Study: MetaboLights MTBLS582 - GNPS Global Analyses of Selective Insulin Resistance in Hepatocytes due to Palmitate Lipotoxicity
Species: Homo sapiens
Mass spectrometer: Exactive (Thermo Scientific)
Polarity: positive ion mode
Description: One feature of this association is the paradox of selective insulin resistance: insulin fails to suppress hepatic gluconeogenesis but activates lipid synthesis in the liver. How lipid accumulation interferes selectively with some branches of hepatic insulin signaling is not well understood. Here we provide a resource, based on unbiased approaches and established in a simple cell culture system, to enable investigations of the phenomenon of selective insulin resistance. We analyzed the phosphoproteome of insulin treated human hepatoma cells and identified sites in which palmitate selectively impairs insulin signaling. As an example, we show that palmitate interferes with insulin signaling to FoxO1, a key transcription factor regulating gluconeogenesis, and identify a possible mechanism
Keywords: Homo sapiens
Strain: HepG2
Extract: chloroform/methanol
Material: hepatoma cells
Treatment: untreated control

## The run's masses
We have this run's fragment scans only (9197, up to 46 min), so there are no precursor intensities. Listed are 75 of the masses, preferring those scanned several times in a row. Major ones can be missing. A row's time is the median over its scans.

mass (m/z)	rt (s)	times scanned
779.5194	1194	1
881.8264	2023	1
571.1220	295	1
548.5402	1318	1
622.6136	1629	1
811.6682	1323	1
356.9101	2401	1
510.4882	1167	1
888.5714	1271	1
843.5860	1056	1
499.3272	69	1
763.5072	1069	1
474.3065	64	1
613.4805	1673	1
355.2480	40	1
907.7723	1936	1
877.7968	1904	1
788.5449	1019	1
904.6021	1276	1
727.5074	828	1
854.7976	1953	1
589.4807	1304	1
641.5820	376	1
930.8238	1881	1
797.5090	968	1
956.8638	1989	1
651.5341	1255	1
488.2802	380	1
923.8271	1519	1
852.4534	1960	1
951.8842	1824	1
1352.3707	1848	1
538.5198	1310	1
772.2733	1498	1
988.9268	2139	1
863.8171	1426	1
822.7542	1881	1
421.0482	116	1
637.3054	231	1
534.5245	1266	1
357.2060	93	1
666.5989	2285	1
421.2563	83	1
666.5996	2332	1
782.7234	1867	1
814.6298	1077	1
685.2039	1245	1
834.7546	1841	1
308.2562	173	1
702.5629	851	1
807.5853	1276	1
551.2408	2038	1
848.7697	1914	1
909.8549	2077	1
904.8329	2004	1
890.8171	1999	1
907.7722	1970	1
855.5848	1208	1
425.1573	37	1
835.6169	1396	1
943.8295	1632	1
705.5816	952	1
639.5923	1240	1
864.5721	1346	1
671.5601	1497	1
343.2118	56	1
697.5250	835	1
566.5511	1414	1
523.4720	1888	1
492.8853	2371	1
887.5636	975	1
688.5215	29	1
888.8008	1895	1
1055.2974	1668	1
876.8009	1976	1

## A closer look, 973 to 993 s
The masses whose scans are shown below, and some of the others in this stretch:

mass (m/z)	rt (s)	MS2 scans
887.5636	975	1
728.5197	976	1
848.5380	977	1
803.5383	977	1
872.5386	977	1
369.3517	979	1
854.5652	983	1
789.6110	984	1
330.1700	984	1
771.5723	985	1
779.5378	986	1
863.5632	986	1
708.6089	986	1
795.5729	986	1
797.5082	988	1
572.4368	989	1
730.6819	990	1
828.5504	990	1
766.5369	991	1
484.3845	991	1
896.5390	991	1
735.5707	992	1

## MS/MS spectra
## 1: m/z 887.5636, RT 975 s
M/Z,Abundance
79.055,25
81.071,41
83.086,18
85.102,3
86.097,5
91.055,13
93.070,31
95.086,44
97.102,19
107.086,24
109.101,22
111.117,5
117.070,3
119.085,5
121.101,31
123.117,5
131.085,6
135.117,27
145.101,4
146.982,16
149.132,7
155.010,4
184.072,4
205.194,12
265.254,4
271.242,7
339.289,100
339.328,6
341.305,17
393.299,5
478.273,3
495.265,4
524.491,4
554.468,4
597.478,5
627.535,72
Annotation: Fragment formulas: 627.535 C41H71O4+, 95.086 C7H11+. Composition C47H84O13P+; not identified further. (p = 0.99) Likely class: Glycerophospholipids.

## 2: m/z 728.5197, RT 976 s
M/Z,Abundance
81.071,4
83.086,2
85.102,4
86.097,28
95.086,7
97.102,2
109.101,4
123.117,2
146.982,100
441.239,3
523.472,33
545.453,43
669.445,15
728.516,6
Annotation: Ion C38H76NNaO8P+, likely [M+Na]+ of C38H76NO8P; structure open. (p = 0.92) Likely class: Glycerophospholipids.

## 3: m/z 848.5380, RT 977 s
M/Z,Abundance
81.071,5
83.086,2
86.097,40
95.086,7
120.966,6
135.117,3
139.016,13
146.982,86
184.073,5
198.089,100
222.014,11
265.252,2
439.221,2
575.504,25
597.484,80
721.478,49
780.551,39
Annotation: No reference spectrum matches. No formula scored well. Fragments with one fitting formula: 95.086 C7H11+, 86.097 C5H12N+.

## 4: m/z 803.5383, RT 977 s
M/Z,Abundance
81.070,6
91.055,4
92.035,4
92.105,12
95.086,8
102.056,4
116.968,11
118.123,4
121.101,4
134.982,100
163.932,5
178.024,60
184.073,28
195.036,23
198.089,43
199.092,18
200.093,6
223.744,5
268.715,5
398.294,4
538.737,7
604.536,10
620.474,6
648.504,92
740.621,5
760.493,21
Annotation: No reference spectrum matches. No formula scored well. Fragments with one fitting formula: 95.086 C7H11+, 81.070 C6H9+.

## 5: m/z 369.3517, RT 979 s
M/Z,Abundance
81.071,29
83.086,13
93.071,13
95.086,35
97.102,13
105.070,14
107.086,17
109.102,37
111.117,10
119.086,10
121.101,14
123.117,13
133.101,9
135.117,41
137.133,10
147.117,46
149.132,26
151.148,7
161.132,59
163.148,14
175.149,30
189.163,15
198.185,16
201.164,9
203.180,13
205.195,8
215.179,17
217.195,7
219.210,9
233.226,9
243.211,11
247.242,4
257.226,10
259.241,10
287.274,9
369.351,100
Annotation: Fragments: 175.149 C13H19+, 161.132 C12H17+, 147.117 C11H15+, 135.117 C10H15+, 109.102 C8H13+, 95.086 C7H11+. [M+H-H2O]+ of C27H46O; a weak lead is Cholesterol, CC(C)CCCC(C)C1CCC2C3CC=C4CC(O)CCC4(C)C3CCC12C or something close to it. (p = 0.60). Likely class: Steroids and steroid derivatives.
Chance of each structure for C27H46O [M+H-H2O]+: Cholesterol, CC(C)CCCC(C)C1CCC2C3CC=C4CC(O)CCC4(C)C3CCC12C (30%); none of these (70%)

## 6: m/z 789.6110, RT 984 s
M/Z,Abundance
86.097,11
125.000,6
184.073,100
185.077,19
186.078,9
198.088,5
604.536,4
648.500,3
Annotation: Ion formula probably C43H86N2O8P+. This ion alone may not settle the call. (p = 0.78)

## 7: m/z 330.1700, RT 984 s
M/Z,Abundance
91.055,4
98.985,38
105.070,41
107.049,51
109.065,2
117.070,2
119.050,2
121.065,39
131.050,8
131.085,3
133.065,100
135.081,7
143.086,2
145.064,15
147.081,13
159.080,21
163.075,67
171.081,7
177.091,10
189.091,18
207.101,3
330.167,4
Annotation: Fragments: 163.075 C10H11O2+, 133.065 C9H9O+. [M+NH4]+ of C19H20O4; a weak lead is c1cc(OCC2CO2)ccc1Cc1ccc(OCC2CO2)cc1 or something close to it. (p = 0.57). Likely class: Benzene and substituted derivatives.
Chance of each structure for C19H20O4 [M+NH4]+: c1cc(OCC2CO2)ccc1Cc1ccc(OCC2CO2)cc1 (15%); c1ccc(OCC2CO2)c(Cc2ccccc2OCC2CO2)c1 (12%); c1ccc(OCC2CO2)c(Cc2ccc(OCC3CO3)cc2)c1 (7%); none of these (66%)

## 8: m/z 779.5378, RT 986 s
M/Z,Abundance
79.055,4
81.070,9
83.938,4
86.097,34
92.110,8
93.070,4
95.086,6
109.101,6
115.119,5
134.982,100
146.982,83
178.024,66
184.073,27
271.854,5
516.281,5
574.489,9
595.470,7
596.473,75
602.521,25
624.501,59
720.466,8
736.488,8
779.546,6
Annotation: Probably PC 34:3, C42H78NO8P, as [M+Na]+. The selected precursor is its M+1 isotope peak. (p = 0.75)

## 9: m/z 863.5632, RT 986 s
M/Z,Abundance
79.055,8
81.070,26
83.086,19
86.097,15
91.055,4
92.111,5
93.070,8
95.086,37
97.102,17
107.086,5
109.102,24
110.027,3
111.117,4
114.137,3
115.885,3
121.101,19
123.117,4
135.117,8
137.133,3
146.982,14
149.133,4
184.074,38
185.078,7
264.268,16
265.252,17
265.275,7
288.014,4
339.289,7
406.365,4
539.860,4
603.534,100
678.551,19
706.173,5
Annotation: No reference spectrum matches. No formula scored well. Fragments with one fitting formula: 121.101 C9H13+, 109.102 C8H13+, 95.086 C7H11+, 83.086 C6H11+, 81.070 C6H9+.

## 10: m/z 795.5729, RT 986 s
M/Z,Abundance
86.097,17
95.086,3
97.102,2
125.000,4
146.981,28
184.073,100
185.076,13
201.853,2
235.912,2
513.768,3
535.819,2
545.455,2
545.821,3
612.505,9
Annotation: Ion formula probably C45H81NO8P+.

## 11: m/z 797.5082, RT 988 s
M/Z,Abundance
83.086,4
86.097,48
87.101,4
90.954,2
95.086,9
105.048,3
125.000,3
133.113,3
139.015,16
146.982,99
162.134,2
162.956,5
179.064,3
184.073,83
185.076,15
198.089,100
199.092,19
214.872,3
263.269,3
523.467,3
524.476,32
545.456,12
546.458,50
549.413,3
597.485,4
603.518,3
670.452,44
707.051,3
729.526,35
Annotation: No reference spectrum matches. No formula scored well. Fragments with one fitting formula: 95.086 C7H11+, 86.097 C5H12N+.

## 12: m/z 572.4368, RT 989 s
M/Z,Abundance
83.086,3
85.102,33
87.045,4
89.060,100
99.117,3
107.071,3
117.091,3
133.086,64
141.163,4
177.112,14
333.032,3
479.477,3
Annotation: [M+NH4]+ of C28H58O10; a weak lead is CCCCCCCCCCOCCOCCOCCOCCOCCOCCOCCOCCOCCO or something close to it. (p = 0.52). Likely class: Organooxygen compounds.
Chance of each structure for C28H58O10 [M+NH4]+: CCCCCCCCCCOCCOCCOCCOCCOCCOCCOCCOCCOCCO (32%); CC(C)CCCCCCCOCCOCCOCCOCCOCCOCCOCCOCCOCCO (4%); none of these (64%)

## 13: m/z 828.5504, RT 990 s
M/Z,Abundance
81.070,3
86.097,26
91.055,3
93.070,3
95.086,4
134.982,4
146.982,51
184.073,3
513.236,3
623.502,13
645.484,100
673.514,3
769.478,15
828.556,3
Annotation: Assigned product ions: 645.484 C34H71NaO7P+, 146.982 C2H5NaO4P+, 86.097 C5H12N+. Ion C46H80NNaO8P+, likely [M+Na]+ of C46H80NO8P; structure open. (p = 0.86) Likely class: Glycerophospholipids.

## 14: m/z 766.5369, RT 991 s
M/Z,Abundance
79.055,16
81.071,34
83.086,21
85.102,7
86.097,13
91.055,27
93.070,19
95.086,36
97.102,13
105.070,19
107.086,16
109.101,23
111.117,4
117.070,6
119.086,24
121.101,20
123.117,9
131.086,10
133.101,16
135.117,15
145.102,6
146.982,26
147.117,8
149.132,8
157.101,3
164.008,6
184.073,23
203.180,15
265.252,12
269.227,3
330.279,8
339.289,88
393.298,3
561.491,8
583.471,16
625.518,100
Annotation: Peaks explained: 95.086 C7H11+, 81.071 C6H9+. Composition C43H77NO8P+; not identified further. (p = 1.00) Likely class: Glycerophospholipids.

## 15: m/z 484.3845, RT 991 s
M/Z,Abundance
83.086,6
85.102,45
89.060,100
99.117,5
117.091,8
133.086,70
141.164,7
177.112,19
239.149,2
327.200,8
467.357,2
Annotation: Fragment formulas: 177.112 C8H17O4+, 133.086 C6H13O3+, 89.060 C4H9O2+, 85.102 C6H13+. [M+NH4]+ of C24H50O8; a weak lead is CCCCCCCCCCOCCOCCOCCOCCOCCOCCOCCO or something close to it. (p = 0.54) Likely class: Organooxygen compounds.

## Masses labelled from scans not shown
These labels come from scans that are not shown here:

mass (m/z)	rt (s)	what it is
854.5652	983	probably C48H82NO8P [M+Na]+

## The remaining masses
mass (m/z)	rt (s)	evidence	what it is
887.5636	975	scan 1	C47H84O13P+
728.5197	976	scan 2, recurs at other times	probably C38H76NO8P [M+Na]+ (perhaps background, or a peak's tail)
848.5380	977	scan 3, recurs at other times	unknown (perhaps background, or a peak's tail)
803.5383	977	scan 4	unknown
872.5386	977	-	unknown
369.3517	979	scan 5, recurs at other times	tentatively Cholesterol or an isomer, C27H46O [M+H-H2O]+ (perhaps background, or a peak's tail)
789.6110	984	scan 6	tentatively C43H86N2O8P+
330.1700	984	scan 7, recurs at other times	tentatively c1cc(OCC2CO2)ccc1Cc1ccc(OCC2CO2)cc1 or an isomer, C19H20O4 [M+NH4]+, usually a lab contaminant (perhaps background, or a peak's tail)
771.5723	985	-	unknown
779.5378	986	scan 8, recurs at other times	perhaps an isotope peak of C42H78NNaO8P+ (perhaps background, or a peak's tail)
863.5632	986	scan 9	unknown
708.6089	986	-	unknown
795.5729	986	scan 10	perhaps an isotope peak of C45H81NO8P+
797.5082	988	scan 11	unknown
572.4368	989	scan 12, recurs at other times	tentatively CCCCCCCCCCOCCOCCOCCOCCOCCOCCOCCOCCOCCO or an isomer, C28H58O10 [M+NH4]+, usually a lab contaminant (perhaps background, or a peak's tail)
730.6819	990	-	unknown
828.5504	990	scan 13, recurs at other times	probably C46H80NO8P [M+Na]+ (perhaps background, or a peak's tail)
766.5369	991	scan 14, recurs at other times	C43H77NO8P+ (perhaps background, or a peak's tail)
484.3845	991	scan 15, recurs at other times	tentatively CCCCCCCCCCOCCOCCOCCOCCOCCOCCOCCO or an isomer, C24H50O8 [M+NH4]+, usually a lab contaminant (perhaps background, or a peak's tail)
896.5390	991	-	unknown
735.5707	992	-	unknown